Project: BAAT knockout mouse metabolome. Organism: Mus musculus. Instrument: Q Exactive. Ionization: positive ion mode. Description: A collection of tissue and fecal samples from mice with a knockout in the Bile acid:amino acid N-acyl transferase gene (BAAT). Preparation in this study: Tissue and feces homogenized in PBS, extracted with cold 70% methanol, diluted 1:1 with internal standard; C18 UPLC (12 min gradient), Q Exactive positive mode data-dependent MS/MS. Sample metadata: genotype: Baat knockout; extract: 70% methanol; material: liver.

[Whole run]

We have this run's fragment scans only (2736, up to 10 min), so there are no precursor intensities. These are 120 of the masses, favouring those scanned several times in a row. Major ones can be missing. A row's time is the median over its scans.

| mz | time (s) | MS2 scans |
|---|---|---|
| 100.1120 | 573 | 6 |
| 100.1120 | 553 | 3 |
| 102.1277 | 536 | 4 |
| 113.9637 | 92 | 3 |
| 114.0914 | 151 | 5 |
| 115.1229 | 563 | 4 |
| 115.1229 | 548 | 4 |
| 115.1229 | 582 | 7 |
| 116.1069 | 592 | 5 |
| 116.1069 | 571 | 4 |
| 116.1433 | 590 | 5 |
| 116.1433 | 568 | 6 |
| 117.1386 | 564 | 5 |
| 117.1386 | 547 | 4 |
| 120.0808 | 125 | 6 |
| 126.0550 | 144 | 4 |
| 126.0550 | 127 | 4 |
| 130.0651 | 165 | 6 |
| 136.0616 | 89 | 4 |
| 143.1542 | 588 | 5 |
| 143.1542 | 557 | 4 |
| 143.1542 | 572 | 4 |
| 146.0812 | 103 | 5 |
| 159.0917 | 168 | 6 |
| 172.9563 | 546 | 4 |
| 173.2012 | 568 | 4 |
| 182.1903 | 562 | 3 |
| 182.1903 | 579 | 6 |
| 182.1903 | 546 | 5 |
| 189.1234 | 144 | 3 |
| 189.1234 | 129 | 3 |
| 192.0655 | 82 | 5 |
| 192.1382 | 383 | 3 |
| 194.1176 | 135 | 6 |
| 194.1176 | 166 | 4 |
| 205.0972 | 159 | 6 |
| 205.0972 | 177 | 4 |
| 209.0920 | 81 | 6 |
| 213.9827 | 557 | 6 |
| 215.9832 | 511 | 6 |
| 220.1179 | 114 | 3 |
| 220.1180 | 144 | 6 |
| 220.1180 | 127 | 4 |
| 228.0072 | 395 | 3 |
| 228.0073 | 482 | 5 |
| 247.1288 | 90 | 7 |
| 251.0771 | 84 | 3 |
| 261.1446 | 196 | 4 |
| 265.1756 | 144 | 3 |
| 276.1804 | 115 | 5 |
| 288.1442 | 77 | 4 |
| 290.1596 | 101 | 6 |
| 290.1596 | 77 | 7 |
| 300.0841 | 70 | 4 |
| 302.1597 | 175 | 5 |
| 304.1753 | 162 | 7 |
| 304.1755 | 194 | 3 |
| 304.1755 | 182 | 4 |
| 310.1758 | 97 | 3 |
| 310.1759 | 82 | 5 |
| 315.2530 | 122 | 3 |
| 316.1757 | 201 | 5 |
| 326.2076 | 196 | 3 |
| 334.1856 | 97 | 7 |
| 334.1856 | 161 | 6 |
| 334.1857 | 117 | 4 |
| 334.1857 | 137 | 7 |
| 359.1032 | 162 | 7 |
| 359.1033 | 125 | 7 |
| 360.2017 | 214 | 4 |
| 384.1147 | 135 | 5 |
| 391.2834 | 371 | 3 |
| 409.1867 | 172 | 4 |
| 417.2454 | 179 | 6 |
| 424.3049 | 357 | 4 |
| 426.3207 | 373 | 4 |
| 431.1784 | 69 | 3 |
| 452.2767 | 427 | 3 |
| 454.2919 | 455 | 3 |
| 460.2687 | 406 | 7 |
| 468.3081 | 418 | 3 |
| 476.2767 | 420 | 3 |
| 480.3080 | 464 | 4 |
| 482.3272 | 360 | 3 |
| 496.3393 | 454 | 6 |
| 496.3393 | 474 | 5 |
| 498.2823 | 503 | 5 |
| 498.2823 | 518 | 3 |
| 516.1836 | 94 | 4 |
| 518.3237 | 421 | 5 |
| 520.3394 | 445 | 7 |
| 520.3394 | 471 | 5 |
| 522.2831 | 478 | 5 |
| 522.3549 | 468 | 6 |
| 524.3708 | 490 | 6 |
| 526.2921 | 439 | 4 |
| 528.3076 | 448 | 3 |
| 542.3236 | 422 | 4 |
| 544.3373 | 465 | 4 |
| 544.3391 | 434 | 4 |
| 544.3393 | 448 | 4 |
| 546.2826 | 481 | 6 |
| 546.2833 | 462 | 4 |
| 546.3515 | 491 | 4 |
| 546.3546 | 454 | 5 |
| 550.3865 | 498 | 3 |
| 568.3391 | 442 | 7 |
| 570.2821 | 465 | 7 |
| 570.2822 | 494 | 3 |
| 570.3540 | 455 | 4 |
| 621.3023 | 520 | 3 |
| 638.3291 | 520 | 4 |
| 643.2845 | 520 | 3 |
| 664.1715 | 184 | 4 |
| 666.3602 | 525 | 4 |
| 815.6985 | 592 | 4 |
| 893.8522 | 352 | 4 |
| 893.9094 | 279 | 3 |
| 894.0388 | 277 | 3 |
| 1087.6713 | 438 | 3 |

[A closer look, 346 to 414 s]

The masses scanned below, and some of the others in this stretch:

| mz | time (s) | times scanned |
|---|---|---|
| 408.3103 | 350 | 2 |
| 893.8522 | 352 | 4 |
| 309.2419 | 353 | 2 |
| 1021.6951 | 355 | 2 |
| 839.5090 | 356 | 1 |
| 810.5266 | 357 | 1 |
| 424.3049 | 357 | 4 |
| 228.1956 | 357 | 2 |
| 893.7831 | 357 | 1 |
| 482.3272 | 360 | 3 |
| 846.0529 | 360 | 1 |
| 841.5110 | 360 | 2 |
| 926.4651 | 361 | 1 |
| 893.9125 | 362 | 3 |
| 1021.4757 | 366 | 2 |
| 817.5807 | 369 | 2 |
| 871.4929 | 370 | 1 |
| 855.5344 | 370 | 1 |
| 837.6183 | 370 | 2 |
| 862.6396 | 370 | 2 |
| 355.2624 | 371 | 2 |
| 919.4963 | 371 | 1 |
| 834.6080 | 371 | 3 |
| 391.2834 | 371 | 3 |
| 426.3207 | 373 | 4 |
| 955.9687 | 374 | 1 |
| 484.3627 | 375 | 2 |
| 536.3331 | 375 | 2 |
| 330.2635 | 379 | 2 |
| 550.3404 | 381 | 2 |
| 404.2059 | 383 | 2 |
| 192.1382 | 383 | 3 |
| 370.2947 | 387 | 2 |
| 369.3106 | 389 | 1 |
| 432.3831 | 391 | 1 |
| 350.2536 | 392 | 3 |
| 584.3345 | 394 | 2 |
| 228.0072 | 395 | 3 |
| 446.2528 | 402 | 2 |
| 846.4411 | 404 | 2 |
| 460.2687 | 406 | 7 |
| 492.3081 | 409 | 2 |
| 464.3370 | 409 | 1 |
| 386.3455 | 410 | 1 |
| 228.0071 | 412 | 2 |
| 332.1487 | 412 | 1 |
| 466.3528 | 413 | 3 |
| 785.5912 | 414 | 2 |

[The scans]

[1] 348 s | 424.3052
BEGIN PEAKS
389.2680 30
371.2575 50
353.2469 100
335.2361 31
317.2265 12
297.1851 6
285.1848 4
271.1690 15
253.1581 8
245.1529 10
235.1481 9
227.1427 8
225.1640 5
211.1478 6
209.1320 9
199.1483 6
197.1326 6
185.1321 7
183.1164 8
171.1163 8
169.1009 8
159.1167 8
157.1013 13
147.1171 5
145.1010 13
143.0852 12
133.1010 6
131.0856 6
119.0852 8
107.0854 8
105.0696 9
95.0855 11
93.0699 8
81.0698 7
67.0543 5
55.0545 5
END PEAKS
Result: [M+NH4]+ of C24H38O5; best candidate, uncertain: 7-Ketodeoxycholic acid, CC(CCC(=O)O)C1CCC2C3C(=O)CC4CC(O)CCC4(C)C3CC(O)C12C. Confidence 0.64.
Peak assignments: m/z 55.0545 C4H7+; m/z 67.0543 C5H7+; m/z 81.0698 C6H9+; m/z 93.0699 C7H9+; m/z 95.0855 C7H11+; m/z 105.0696 C8H9+; m/z 107.0854 C8H11+; m/z 119.0852 C9H11+; m/z 131.0856 C10H11+; m/z 133.1010 C10H13+; m/z 143.0852 C11H11+; m/z 145.1010 C11H13+; m/z 147.1171 C11H15+; m/z 157.1013 C12H13+; m/z 159.1167 C12H15+; m/z 169.1009 C13H13+; m/z 171.1163 C13H15+; m/z 183.1164 C14H15+; m/z 185.1321 C14H17+; m/z 197.1326 C15H17+; m/z 199.1483 C15H19+; m/z 209.1320 C16H17+; m/z 211.1478 C16H19+; m/z 225.1640 C17H21+; m/z 227.1427 C16H19O+; m/z 335.2361 C24H31O+; m/z 353.2469 C24H33O2+; m/z 371.2575 C24H35O3+ (loss of 2 H2O + NH3); m/z 389.2680 C24H37O4+ (loss of H2O + NH3)
Possible structures for C24H38O5 [M+NH4]+ (probability): 7-Ketodeoxycholic acid, CC(CCC(=O)O)C1CCC2C3C(=O)CC4CC(O)CCC4(C)C3CC(O)C12C 0.64; other 0.36

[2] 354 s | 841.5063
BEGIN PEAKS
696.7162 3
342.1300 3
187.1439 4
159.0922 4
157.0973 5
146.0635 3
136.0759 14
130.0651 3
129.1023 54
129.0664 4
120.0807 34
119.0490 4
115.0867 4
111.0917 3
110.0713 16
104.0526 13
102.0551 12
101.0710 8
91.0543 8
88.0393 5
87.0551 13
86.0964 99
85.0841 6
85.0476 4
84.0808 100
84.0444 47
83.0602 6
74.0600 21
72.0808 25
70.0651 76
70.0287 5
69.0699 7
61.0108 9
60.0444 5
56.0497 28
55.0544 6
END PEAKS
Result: Low-mass fragments fit 136.0759 C8H10NO+, 110.0713 C5H8N3+, 102.0551 C4H8NO2+, 101.0710 C4H9N2O+, 91.0543 C7H7+, 87.0551 C3H7N2O+, 86.0964 C5H12N+, 84.0808 C5H10N+, 84.0444 C4H6NO+, 83.0602 C4H7N2+, 74.0600 C3H8NO+, 72.0808 C4H10N+, 70.0651 C4H8N+, 70.0287 C3H4NO+, 69.0699 C5H9+, 56.0497 C3H6N+, 55.0544 C4H7+. Formula: undetermined. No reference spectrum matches.

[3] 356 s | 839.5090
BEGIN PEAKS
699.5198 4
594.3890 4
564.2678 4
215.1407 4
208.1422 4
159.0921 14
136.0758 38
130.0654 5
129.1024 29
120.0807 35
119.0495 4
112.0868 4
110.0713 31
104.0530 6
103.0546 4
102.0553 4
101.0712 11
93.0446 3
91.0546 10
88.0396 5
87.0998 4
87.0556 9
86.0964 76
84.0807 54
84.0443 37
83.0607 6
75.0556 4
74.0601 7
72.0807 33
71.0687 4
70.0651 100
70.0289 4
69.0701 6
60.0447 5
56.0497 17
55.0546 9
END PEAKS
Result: Low-mass fragments fit 159.0921 C10H11N2+, 136.0758 C8H10NO+, 110.0713 C5H8N3+, 101.0712 C4H9N2O+, 91.0546 C7H7+, 88.0396 C3H6NO2+, 87.0556 C3H7N2O+, 86.0964 C5H12N+, 84.0807 C5H10N+, 84.0443 C4H6NO+, 83.0607 C4H7N2+, 74.0601 C3H8NO+, 72.0807 C4H10N+, 70.0651 C4H8N+, 69.0701 C5H9+, 56.0497 C3H6N+, 55.0546 C4H7+. Formula: undetermined. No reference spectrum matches.

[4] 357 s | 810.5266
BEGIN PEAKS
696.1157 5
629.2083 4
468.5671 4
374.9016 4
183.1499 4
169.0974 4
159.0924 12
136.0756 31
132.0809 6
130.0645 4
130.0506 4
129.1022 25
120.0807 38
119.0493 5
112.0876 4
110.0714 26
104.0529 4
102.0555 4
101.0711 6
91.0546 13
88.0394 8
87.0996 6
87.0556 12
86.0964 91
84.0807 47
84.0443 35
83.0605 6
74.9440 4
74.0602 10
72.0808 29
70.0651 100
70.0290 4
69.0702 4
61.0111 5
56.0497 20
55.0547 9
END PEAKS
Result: Low-mass fragments fit 136.0756 C8H10NO+, 132.0809 C9H10N+, 101.0711 C4H9N2O+, 91.0546 C7H7+, 88.0394 C3H6NO2+, 87.0556 C3H7N2O+, 86.0964 C5H12N+, 84.0807 C5H10N+, 84.0443 C4H6NO+, 83.0605 C4H7N2+, 74.0602 C3H8NO+, 72.0808 C4H10N+, 70.0651 C4H8N+, 56.0497 C3H6N+, 55.0547 C4H7+. Formula: undetermined. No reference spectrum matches.

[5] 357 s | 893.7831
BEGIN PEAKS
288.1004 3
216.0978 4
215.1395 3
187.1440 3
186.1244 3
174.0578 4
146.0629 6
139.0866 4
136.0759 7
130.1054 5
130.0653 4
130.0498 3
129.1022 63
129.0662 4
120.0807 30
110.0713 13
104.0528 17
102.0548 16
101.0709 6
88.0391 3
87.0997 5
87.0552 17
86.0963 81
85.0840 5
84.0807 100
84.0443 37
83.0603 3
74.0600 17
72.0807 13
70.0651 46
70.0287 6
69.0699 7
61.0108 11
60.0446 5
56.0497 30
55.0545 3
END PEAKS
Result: Low-mass fragments fit 136.0759 C8H10NO+, 110.0713 C5H8N3+, 102.0548 C4H8NO2+, 101.0709 C4H9N2O+, 87.0552 C3H7N2O+, 86.0963 C5H12N+, 84.0807 C5H10N+, 84.0443 C4H6NO+, 74.0600 C3H8NO+, 72.0807 C4H10N+, 70.0651 C4H8N+, 70.0287 C3H4NO+, 69.0699 C5H9+, 56.0497 C3H6N+. Formula: undetermined. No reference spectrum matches.

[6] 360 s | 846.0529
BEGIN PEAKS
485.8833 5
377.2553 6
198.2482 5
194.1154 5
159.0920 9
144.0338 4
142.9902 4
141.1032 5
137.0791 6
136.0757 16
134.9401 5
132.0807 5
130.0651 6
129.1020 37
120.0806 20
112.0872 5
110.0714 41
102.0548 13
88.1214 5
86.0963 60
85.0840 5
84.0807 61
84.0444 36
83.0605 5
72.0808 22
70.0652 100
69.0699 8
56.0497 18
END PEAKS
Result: Low-mass fragments fit 159.0920 C10H11N2+, 136.0757 C8H10NO+, 130.0651 C9H8N+, 110.0714 C5H8N3+, 102.0548 C4H8NO2+, 86.0963 C5H12N+, 84.0807 C5H10N+, 84.0444 C4H6NO+, 83.0605 C4H7N2+, 72.0808 C4H10N+, 70.0652 C4H8N+, 69.0699 C5H9+, 56.0497 C3H6N+. Formula: undetermined. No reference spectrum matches.

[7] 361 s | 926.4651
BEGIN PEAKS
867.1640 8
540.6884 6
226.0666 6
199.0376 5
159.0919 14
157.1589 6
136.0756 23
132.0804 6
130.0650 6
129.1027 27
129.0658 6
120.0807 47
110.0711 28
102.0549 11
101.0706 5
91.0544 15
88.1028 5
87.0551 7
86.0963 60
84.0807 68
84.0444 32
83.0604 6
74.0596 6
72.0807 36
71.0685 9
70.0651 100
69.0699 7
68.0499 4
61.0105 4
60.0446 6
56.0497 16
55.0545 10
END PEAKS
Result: Low-mass fragments fit 159.0919 C10H11N2+, 157.1589 C10H21O+, 136.0756 C8H10NO+, 132.0804 C9H10N+, 130.0650 C9H8N+, 129.0658 C5H9N2O2+, 110.0711 C5H8N3+, 102.0549 C4H8NO2+, 101.0706 C4H9N2O+, 91.0544 C7H7+, 87.0551 C3H7N2O+, 86.0963 C5H12N+, 84.0807 C5H10N+, 84.0444 C4H6NO+, 83.0604 C4H7N2+, 74.0596 C3H8NO+, 72.0807 C4H10N+, 70.0651 C4H8N+, 69.0699 C5H9+, 60.0446 C2H6NO+, 56.0497 C3H6N+, 55.0545 C4H7+. Formula: undetermined. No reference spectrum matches.

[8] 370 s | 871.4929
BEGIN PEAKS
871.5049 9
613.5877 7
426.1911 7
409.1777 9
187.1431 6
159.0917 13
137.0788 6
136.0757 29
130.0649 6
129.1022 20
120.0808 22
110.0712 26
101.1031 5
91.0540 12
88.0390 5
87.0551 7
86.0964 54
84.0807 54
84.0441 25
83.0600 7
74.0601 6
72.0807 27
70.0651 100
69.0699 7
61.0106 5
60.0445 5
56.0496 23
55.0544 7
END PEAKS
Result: Low-mass fragments fit 159.0917 C10H11N2+, 136.0757 C8H10NO+, 130.0649 C9H8N+, 110.0712 C5H8N3+, 91.0540 C7H7+, 87.0551 C3H7N2O+, 86.0964 C5H12N+, 84.0807 C5H10N+, 84.0441 C4H6NO+, 83.0600 C4H7N2+, 74.0601 C3H8NO+, 72.0807 C4H10N+, 70.0651 C4H8N+, 69.0699 C5H9+, 60.0445 C2H6NO+, 56.0496 C3H6N+, 55.0544 C4H7+. Formula: undetermined. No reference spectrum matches.

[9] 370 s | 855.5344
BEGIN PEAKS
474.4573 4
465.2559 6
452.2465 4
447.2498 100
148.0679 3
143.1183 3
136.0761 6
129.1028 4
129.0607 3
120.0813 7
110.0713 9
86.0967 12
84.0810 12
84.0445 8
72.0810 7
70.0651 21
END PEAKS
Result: Low-mass fragments fit 136.0761 C8H10NO+, 110.0713 C5H8N3+, 86.0967 C5H12N+, 84.0810 C5H10N+, 84.0445 C4H6NO+, 72.0810 C4H10N+, 70.0651 C4H8N+. Formula: undetermined. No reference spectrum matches.

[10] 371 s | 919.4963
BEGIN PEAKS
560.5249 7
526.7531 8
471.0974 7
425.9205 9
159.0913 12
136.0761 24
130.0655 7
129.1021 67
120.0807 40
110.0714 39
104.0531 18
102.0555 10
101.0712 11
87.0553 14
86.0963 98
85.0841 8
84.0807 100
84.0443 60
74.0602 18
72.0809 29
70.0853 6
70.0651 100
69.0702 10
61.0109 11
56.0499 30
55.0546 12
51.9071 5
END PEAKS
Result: Low-mass fragments fit 159.0913 C10H11N2+, 136.0761 C8H10NO+, 130.0655 C9H8N+, 110.0714 C5H8N3+, 102.0555 C4H8NO2+, 101.0712 C4H9N2O+, 87.0553 C3H7N2O+, 86.0963 C5H12N+, 84.0807 C5H10N+, 84.0443 C4H6NO+, 74.0602 C3H8NO+, 72.0809 C4H10N+, 70.0651 C4H8N+, 69.0702 C5H9+, 56.0499 C3H6N+, 55.0546 C4H7+. Formula: undetermined. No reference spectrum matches.

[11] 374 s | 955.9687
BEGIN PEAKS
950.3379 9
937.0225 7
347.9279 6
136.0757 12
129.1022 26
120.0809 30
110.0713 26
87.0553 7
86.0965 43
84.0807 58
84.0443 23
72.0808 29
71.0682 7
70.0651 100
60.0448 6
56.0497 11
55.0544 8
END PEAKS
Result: Low-mass fragments fit 136.0757 C8H10NO+, 110.0713 C5H8N3+, 87.0553 C3H7N2O+, 86.0965 C5H12N+, 84.0807 C5H10N+, 84.0443 C4H6NO+, 72.0808 C4H10N+, 70.0651 C4H8N+, 60.0448 C2H6NO+, 56.0497 C3H6N+, 55.0544 C4H7+. Formula: undetermined. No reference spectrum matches.

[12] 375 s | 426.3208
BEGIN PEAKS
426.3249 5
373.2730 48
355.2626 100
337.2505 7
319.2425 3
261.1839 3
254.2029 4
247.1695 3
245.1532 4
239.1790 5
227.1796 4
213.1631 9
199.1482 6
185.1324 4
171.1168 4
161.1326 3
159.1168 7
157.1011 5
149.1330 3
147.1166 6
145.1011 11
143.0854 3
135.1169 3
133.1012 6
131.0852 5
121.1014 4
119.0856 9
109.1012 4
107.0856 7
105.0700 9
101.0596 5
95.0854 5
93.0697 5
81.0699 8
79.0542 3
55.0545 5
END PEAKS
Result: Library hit: cholic acid; C24H40O5; [M+NH4]+; CC(CCC(=O)O)C1CCC2C3C(O)CC4CC(O)CCC4(C)C3CC(O)C12C.
Peak assignments: m/z 55.0545 C4H7+; m/z 79.0542 C6H7+; m/z 81.0699 C6H9+; m/z 93.0697 C7H9+; m/z 95.0854 C7H11+; m/z 101.0596 C5H9O2+; m/z 105.0700 C8H9+; m/z 107.0856 C8H11+; m/z 109.1012 C8H13+; m/z 119.0856 C9H11+; m/z 121.1014 C9H13+; m/z 131.0852 C10H11+; m/z 133.1012 C10H13+; m/z 143.0854 C11H11+; m/z 145.1011 C11H13+; m/z 147.1166 C11H15+; m/z 157.1011 C12H13+; m/z 159.1168 C12H15+; m/z 161.1326 C12H17+; m/z 171.1168 C13H15+; m/z 185.1324 C14H17+; m/z 199.1482 C15H19+; m/z 213.1631 C16H21+; m/z 227.1796 C17H23+; m/z 355.2626 C24H35O2+; m/z 373.2730 C24H37O3+ (loss of 2 H2O + NH3); m/z 426.3249 C24H44NO5+ precursor

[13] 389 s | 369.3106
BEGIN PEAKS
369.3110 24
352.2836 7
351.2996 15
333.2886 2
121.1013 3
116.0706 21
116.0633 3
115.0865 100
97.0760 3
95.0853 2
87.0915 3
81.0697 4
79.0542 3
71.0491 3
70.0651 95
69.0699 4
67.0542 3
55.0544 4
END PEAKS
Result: C21H41N2O3+; most likely C21H40N2O3 as [M+H]+. No structure assigned. Confidence 0.81.
Peak assignments: m/z 69.0699 C5H9+; m/z 70.0651 C4H8N+; m/z 115.0865 C5H11N2O+; m/z 116.0706 C5H10NO2+; m/z 351.2996 C21H39N2O2+ (loss of H2O); m/z 352.2836 C21H38NO3+ (loss of NH3); m/z 369.3110 C21H41N2O3+ precursor

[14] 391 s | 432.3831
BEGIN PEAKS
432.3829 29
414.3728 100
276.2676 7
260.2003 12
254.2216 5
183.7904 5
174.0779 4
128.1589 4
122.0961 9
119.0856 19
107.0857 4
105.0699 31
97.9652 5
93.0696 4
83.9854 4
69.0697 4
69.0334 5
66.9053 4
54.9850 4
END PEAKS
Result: C28H50NO2+; most likely C28H49NO2 as [M+H]+. No structure assigned. Confidence 0.83.
Peak assignments: m/z 69.0334 C4H5O+; m/z 69.0697 C5H9+; m/z 93.0696 C7H9+; m/z 105.0699 C8H9+; m/z 107.0857 C8H11+; m/z 119.0856 C9H11+; m/z 122.0961 C8H12N+; m/z 260.2003 C17H26NO+; m/z 276.2676 C19H34N+; m/z 414.3728 C28H48NO+ (loss of H2O); m/z 432.3829 C28H50NO2+ precursor
Possible structures for C28H49NO2 [M+H]+ (probability): CCCCCCCCCCCCCCCCCC(O)CC(=O)NCCc1ccccc1 (in silico) 0.07; CCCCCCCC(O)CCCCCCCCCCCC(=O)NCCc1ccccc1 (in silico) 0.03; other 0.90

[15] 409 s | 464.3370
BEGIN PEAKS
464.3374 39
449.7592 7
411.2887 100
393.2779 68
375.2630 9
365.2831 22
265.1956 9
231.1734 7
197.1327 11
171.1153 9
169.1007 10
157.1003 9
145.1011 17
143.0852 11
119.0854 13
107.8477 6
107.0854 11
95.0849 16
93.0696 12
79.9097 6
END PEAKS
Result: Composition C27H46NO5+; not identified further. Confidence 0.99.
Peak assignments: m/z 93.0696 C7H9+; m/z 95.0849 C7H11+; m/z 107.0854 C8H11+; m/z 119.0854 C9H11+; m/z 143.0852 C11H11+; m/z 145.1011 C11H13+; m/z 157.1003 C12H13+; m/z 169.1007 C13H13+; m/z 197.1327 C15H17+; m/z 231.1734 C16H23O+; m/z 365.2831 C26H37O+; m/z 393.2779 C27H37O2+; m/z 411.2887 C27H39O3+ (loss of 2 H2O + NH3); m/z 464.3374 C27H46NO5+ precursor

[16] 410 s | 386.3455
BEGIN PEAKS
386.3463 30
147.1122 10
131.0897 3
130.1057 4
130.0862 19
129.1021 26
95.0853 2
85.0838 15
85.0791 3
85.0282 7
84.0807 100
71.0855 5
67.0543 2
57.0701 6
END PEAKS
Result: [M+H]+ of C22H44N2O3; probably Lys-C16:0, CCCCCCCCCCCCCCCC(=O)NC(CCCCN)C(=O)O or a near isomer. What was isolated is the M+1 isotope of that ion. Confidence 0.70.

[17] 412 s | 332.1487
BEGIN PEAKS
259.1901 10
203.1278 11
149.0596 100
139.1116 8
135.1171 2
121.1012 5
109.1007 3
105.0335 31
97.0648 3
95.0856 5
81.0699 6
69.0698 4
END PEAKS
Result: Composition C18H22NO5+; not identified further. Confidence 1.00. Class: Benzene and substituted derivatives.
Peak assignments: m/z 81.0699 C6H9+; m/z 95.0856 C7H11+; m/z 105.0335 C7H5O+; m/z 121.1012 C9H13+; m/z 139.1116 C9H15O+; m/z 149.0596 C9H9O2+

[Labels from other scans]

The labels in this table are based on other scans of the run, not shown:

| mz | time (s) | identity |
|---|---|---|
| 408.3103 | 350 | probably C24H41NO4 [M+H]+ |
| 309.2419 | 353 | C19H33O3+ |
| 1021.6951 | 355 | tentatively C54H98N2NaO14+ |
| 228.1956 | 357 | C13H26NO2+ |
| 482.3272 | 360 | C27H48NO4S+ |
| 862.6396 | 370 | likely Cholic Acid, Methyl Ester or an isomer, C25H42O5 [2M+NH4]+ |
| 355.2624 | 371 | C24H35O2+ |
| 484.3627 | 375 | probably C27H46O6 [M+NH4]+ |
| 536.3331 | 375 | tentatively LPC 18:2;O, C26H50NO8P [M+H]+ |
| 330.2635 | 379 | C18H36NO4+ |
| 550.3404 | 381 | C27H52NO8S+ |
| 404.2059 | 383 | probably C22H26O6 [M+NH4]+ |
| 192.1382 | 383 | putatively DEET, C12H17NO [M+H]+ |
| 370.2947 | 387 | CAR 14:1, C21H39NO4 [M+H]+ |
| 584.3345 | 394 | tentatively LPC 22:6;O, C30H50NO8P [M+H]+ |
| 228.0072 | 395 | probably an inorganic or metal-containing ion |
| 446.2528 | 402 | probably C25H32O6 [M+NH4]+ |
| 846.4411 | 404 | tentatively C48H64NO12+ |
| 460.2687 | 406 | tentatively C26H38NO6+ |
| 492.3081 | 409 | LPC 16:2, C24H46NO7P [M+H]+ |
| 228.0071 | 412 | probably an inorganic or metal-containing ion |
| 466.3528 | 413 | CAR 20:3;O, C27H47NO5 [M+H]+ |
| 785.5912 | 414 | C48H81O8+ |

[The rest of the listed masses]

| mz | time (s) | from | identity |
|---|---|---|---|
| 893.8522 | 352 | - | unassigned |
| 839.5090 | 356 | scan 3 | unassigned |
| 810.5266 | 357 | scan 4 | unassigned |
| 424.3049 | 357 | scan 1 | tentatively 7-Ketodeoxycholic acid, C24H38O5 [M+NH4]+ |
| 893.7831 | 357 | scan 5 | unassigned |
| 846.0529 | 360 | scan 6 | unassigned |
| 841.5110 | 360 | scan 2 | unassigned |
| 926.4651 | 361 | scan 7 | unassigned |
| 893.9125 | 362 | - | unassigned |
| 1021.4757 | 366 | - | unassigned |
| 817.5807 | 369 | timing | probably [2M+H]+ of the molecule that gives 426.3207 (putatively cholic acid) |
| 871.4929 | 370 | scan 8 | unassigned |
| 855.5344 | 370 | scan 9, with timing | probably [2M+K]+ of the molecule that gives 426.3207 (putatively cholic acid) |
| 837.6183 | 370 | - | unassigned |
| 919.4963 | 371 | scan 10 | unassigned |
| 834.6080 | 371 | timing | probably [2M+NH4]+ of the molecule that gives 426.3207 (putatively cholic acid) |
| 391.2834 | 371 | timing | probably [M+H-H2O]+ of the molecule that gives 426.3207 (putatively cholic acid) |
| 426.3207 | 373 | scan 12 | putatively cholic acid, C24H40O5 [M+NH4]+ |
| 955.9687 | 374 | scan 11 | unassigned |
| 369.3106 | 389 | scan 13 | probably C21H40N2O3 [M+H]+ |
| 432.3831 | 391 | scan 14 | probably C28H49NO2 [M+H]+ |
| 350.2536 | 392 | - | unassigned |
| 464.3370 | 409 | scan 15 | C27H46NO5+ |
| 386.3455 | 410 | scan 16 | perhaps an isotope peak of C22H45N2O3+ |
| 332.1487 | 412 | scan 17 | C18H22NO5+ |

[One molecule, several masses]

- At 373 s, 5 masses probably come from one molecule, putatively cholic acid (C24H40O5): 426.3207 [M+NH4]+, 391.2834 [M+H-H2O]+, 817.5807 [2M+H]+, 834.6080 [2M+NH4]+ and 855.5344 [2M+K]+.